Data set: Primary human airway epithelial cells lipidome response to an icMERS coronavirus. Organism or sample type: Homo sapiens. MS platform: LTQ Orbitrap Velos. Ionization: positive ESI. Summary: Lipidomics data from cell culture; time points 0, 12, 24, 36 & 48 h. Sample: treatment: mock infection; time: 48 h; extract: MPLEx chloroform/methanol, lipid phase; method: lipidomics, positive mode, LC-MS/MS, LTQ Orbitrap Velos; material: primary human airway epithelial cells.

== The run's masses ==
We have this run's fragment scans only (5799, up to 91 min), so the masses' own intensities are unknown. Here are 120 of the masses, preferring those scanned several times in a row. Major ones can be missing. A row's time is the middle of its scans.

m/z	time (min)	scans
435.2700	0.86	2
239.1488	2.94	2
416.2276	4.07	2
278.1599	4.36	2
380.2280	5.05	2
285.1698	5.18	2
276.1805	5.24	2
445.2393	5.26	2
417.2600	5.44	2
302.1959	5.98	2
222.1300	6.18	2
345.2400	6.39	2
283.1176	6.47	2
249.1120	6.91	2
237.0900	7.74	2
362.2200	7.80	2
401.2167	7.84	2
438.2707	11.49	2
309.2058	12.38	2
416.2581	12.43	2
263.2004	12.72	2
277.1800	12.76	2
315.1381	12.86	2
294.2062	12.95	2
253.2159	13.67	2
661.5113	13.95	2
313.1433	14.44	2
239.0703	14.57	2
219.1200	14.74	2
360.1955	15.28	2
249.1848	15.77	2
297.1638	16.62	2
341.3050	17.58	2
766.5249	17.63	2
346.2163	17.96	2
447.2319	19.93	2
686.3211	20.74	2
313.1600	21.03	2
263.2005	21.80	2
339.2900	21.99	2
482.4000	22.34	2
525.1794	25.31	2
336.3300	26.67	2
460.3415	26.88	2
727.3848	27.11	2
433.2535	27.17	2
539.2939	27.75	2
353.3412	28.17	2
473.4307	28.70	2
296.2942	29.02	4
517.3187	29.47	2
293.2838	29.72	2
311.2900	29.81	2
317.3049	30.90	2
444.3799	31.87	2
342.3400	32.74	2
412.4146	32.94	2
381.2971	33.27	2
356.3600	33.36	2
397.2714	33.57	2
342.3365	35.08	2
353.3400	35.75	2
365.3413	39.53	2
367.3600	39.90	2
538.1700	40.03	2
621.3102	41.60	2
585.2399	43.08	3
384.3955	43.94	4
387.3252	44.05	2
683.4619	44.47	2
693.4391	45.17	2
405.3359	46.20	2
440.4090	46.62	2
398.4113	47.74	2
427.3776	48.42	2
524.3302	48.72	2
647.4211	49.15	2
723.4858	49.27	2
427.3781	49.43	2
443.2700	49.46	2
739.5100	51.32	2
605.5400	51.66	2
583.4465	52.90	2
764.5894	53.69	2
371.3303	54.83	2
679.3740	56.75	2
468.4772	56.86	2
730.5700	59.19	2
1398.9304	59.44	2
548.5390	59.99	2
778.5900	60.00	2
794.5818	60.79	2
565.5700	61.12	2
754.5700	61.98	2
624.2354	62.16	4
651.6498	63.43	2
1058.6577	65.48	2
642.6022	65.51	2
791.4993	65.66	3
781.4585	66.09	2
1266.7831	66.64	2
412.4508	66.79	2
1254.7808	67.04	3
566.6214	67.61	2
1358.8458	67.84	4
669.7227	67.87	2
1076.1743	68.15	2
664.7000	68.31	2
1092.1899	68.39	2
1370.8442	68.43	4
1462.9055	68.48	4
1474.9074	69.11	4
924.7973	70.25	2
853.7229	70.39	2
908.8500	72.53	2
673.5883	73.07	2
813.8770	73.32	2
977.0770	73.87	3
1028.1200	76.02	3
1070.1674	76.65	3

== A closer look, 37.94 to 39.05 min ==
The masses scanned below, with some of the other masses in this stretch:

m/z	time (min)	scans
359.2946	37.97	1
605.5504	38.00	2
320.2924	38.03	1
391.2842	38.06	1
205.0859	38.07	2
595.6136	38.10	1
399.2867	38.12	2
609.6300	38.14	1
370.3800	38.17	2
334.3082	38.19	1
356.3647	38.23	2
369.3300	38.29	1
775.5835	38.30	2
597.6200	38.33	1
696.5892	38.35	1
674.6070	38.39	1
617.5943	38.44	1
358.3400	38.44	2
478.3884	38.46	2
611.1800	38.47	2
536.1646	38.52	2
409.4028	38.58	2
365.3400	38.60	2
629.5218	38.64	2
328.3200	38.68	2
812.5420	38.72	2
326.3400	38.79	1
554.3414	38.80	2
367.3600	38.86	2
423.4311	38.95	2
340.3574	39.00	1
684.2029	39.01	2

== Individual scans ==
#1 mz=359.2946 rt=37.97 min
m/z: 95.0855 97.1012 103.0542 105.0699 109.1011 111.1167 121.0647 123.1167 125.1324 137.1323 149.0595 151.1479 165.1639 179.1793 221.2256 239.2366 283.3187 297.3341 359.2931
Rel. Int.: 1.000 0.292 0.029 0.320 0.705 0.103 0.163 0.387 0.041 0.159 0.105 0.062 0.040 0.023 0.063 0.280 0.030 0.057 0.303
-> Composition C24H39O2+; not identified further. Estimated probability 0.99.
Peak formulas, by exact mass:
95.0855 = C7H11+
97.1012 = C7H13+
105.0699 = C8H9+
109.1011 = C8H13+
111.1167 = C8H15+
121.0647 = C8H9O+
123.1167 = C9H15+
125.1324 = C9H17+
137.1323 = C10H17+
149.0595 = C9H9O2+
151.1479 = C11H19+
221.2256 = C16H29+ loss of C8H10O2
239.2366 = C16H31O+ loss of C8H8O
359.2931 = precursor

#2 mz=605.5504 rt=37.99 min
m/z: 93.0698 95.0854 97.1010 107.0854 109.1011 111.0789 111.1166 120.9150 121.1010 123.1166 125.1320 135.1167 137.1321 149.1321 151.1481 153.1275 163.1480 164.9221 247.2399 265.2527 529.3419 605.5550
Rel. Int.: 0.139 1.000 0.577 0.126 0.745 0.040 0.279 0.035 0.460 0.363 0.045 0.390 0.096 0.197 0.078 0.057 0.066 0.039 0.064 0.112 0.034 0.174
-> Composition C39H73O4+; not identified further. Estimated probability 1.00.
Peak formulas, by exact mass:
93.0698 = C7H9+
95.0854 = C7H11+
97.1010 = C7H13+
107.0854 = C8H11+
109.1011 = C8H13+
111.1166 = C8H15+
121.1010 = C9H13+
123.1166 = C9H15+
125.1320 = C9H17+
135.1167 = C10H15+
137.1321 = C10H17+
149.1321 = C11H17+
151.1481 = C11H19+
153.1275 = C10H17O+
163.1480 = C12H19+
265.2527 = C18H33O+
605.5550 = precursor

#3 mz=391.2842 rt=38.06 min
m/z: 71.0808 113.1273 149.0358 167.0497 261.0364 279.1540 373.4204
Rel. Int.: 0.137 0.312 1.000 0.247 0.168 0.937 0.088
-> Tentative composition C24H39O4+. Much of the strong signal is not assigned to this ion.

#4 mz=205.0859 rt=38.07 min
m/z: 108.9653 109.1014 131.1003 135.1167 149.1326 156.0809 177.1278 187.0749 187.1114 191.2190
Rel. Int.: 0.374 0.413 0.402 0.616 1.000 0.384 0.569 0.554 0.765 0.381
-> Tentative composition C12H13O3+. This spectrum alone may not be enough to confirm it.

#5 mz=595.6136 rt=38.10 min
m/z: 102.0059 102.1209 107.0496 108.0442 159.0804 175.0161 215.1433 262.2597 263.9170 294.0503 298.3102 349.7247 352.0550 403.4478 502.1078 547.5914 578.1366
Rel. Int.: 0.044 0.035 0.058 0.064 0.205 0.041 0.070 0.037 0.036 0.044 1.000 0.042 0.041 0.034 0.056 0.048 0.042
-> Composition C38H79N2O2+; not identified further. Estimated probability 0.95.
Peak formulas, by exact mass:
107.0496 = C7H7O+
298.3102 = C19H40NO+
547.5914 = C37H75N2+ loss of CH4O2

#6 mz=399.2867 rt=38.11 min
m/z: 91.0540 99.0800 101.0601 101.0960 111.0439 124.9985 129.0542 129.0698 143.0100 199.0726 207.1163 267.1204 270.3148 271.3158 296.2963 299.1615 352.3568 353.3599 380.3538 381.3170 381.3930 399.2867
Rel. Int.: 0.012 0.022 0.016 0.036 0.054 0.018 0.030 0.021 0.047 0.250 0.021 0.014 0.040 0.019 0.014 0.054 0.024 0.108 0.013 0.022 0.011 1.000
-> Tentative composition C24H40NaO3+. Estimated probability 0.51.
Peak formulas, by exact mass:
91.0540 = C7H7+
99.0800 = C6H11O+
101.0601 = C5H9O2+
101.0960 = C6H13O+
111.0439 = C6H7O2+
129.0542 = C6H9O3+
129.0698 = C10H9+
143.0100 = C7H4NaO2+
199.0726 = C11H12NaO2+
299.1615 = C17H24NaO3+ loss of C7H16
399.2867 = precursor

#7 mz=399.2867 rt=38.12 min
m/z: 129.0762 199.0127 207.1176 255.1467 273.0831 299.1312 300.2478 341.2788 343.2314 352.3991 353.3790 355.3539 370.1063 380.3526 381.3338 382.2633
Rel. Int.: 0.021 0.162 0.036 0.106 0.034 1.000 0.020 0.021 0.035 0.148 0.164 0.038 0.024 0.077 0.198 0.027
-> Tentative composition C24H40NaO3+. Another ion of the same compound would help confirm this. Much of the strong signal is not assigned to this ion.

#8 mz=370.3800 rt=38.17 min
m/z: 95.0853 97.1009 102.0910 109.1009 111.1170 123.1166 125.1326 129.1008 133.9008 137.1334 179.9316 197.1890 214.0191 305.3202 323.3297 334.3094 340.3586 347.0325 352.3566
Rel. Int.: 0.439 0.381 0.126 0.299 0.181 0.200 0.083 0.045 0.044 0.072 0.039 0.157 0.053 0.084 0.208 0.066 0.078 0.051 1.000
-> By mass alone: 125.1326 C9H17+, 123.1166 C9H15+, 111.1170 C8H15+, 109.1009 C8H13+, 97.1009 C7H13+, 95.0853 C7H11+.

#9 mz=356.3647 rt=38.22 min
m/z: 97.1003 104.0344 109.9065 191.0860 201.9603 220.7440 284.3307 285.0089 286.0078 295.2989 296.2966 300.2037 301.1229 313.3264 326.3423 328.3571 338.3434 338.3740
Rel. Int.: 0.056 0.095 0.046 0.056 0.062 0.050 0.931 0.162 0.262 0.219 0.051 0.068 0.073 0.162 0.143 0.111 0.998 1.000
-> By mass alone: 104.0344 C3H6NO3+, 97.1003 C7H13+.

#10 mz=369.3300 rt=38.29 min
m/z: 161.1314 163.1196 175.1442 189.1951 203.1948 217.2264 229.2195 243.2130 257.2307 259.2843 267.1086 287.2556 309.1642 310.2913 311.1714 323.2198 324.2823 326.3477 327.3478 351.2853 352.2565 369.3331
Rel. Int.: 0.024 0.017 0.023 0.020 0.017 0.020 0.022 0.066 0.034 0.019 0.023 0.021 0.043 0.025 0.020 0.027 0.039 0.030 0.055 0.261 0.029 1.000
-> By mass alone: 161.1314 C12H17+.

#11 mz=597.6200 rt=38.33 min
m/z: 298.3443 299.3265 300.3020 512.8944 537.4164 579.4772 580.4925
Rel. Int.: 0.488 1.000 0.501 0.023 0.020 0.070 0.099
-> Tentative composition C38H79N2O2+. What was isolated is the M+2 isotope of that ion.

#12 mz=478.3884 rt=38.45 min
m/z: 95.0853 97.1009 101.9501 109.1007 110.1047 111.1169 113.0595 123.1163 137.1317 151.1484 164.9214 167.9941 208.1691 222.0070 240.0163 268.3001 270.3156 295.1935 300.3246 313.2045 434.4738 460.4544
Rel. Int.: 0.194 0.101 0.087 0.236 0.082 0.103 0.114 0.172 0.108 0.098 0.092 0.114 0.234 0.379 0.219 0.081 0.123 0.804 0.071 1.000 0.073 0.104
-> Tentative composition C29H52NO4+.

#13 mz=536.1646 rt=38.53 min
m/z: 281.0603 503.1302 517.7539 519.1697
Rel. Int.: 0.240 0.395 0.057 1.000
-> Likely siloxane background ion. A better scan would help confirm this. Estimated probability 0.93.

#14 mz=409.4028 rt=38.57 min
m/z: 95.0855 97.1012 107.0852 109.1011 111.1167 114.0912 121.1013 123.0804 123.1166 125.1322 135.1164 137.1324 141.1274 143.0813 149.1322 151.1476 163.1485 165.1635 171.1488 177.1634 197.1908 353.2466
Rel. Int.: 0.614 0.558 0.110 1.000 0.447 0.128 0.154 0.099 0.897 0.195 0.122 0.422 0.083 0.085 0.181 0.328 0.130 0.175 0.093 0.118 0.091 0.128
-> C27H53O2+; most likely C27H52O2 as [M+H]+. No structure assigned. Estimated probability 0.93.
Peak formulas, by exact mass:
95.0855 = C7H11+
97.1012 = C7H13+
107.0852 = C8H11+
109.1011 = C8H13+
111.1167 = C8H15+
121.1013 = C9H13+
123.0804 = C8H11O+
123.1166 = C9H15+
125.1322 = C9H17+
135.1164 = C10H15+
137.1324 = C10H17+
141.1274 = C9H17O+
149.1322 = C11H17+
151.1476 = C11H19+
163.1485 = C12H19+
165.1635 = C12H21+
177.1634 = C13H21+
197.1908 = C13H25O+

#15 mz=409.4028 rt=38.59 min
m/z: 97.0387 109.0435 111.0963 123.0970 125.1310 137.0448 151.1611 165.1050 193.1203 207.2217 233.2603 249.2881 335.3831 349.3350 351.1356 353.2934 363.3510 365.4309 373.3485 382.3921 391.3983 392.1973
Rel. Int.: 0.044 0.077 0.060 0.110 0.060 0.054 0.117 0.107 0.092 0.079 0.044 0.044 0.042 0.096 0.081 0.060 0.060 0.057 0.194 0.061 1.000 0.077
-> Composition C27H53O2+; not identified further. A better scan would help confirm this.

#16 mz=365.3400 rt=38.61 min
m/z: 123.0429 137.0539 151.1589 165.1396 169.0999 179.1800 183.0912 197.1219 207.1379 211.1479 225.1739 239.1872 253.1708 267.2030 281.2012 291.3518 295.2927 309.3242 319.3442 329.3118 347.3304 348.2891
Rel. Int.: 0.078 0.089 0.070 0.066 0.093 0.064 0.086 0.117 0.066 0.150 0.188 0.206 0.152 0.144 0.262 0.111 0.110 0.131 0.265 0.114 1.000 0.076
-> Composition C24H45O2+; not identified further. A better scan would help confirm this. Much of the strong signal is not assigned to this ion.

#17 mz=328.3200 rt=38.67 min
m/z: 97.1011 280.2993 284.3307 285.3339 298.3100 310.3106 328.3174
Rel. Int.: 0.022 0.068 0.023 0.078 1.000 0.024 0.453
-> C20H42NO2+; most likely C20H41NO2 as [M+H]+. No structure assigned. Estimated probability 0.88.
Candidates for C20H41NO2 [M+H]+, with the chance of each:
NAE 18:0, CCCCCCCCCCCCCCCCCC(=O)NCCO 0.41
N,N-Dimethylsphingosine, CCCCCCCCCCCCCC=CC(O)C(CO)N(C)C 0.03
something else 0.56
Peak formulas, by exact mass:
280.2993 = C19H38N+ loss of CH4O2
298.3100 = C19H40NO+ loss of CH2O
328.3174 = precursor

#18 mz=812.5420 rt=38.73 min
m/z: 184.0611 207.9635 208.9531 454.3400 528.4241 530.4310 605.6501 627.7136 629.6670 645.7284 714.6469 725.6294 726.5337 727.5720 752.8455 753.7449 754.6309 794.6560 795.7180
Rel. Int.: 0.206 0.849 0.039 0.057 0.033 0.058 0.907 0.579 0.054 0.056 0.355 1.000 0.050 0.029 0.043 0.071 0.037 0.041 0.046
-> Tentative composition C44H79NO10P+. Much of the strong signal is not assigned to this ion.

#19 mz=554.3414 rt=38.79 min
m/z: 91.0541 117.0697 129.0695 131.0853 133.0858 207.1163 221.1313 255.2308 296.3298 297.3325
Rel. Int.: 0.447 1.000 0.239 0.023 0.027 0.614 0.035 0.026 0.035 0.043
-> By mass alone: 129.0695 C10H9+, 117.0697 C9H9+, 91.0541 C7H7+. Often a marker: 91.0541 (benzyl or tropylium); isomers are possible. Formula candidates: C26H53NO9P+, score 0.12.

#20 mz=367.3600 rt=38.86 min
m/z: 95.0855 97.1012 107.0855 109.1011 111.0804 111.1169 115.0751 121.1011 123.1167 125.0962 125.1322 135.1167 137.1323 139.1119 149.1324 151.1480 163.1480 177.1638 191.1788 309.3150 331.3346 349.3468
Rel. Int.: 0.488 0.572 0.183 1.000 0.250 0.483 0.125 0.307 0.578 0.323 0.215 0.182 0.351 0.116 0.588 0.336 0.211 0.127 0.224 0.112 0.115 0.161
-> By mass alone: 163.1480 C12H19+, 151.1480 C11H19+, 149.1324 C11H17+, 139.1119 C9H15O+, 137.1323 C10H17+, 135.1167 C10H15+, 125.1322 C9H17+, 125.0962 C8H13O+, 123.1167 C9H15+, 121.1011 C9H13+, 111.1169 C8H15+, 111.0804 C7H11O+, 109.1011 C8H13+, 107.0855 C8H11+, 97.1012 C7H13+, 95.0855 C7H11+.

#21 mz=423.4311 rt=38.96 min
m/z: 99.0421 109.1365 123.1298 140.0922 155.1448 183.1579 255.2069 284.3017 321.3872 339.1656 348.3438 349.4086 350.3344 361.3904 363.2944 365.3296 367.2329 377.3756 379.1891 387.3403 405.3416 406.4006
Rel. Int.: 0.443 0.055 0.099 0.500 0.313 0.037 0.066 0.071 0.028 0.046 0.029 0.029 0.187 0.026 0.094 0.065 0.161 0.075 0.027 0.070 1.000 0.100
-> Tentative composition C27H55N2O+. A better scan would help confirm this. Much of the strong signal is not assigned to this ion.

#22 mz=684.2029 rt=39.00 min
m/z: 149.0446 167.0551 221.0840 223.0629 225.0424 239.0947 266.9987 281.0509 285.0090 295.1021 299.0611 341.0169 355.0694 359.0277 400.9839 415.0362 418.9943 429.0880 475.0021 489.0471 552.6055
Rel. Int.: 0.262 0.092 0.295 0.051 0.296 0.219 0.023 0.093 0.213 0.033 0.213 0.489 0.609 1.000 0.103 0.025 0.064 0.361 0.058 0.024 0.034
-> Likely siloxane background ion. Estimated probability 0.95.

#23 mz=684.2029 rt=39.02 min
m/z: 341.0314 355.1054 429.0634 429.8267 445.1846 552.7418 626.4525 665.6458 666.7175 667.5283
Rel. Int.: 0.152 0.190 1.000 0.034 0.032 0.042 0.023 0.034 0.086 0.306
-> Likely siloxane background ion. A better scan would help confirm this. Estimated probability 0.93.

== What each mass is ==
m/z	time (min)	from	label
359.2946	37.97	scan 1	C24H39O2+
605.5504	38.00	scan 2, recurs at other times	C39H73O4+ (perhaps background, or a peak's tail)
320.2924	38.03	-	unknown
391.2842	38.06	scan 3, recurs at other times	tentatively C24H39O4+ (the spectrum may be mixed) (perhaps background, or a peak's tail)
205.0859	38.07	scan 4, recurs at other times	tentatively C12H13O3+ (perhaps background, or a peak's tail)
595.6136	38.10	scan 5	C38H79N2O2+
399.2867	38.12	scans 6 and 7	tentatively C24H40NaO3+
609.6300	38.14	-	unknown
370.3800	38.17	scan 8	unknown
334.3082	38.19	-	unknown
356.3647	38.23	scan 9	unknown
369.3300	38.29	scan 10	unknown
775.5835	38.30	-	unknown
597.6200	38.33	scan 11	perhaps an isotope peak of C38H79N2O2+
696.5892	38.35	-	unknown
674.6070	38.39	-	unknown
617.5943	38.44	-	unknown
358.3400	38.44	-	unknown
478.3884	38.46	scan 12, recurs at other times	tentatively C29H52NO4+ (perhaps background, or a peak's tail)
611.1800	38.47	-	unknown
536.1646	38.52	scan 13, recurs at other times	probably a siloxane background ion (perhaps background, or a peak's tail)
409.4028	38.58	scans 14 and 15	probably C27H52O2 [M+H]+
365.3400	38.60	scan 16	probably C24H45O2+ (the spectrum may be mixed)
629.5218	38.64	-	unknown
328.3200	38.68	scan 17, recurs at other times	probably C20H41NO2 [M+H]+ (perhaps background, or a peak's tail)
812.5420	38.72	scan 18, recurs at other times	tentatively C44H79NO10P+ (the spectrum may be mixed) (perhaps background, or a peak's tail)
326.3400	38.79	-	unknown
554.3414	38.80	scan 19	unknown
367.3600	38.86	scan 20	unknown
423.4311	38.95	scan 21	tentatively C27H55N2O+ (the spectrum may be mixed)
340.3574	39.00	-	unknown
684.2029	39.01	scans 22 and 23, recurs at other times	probably a siloxane background ion (perhaps background, or a peak's tail)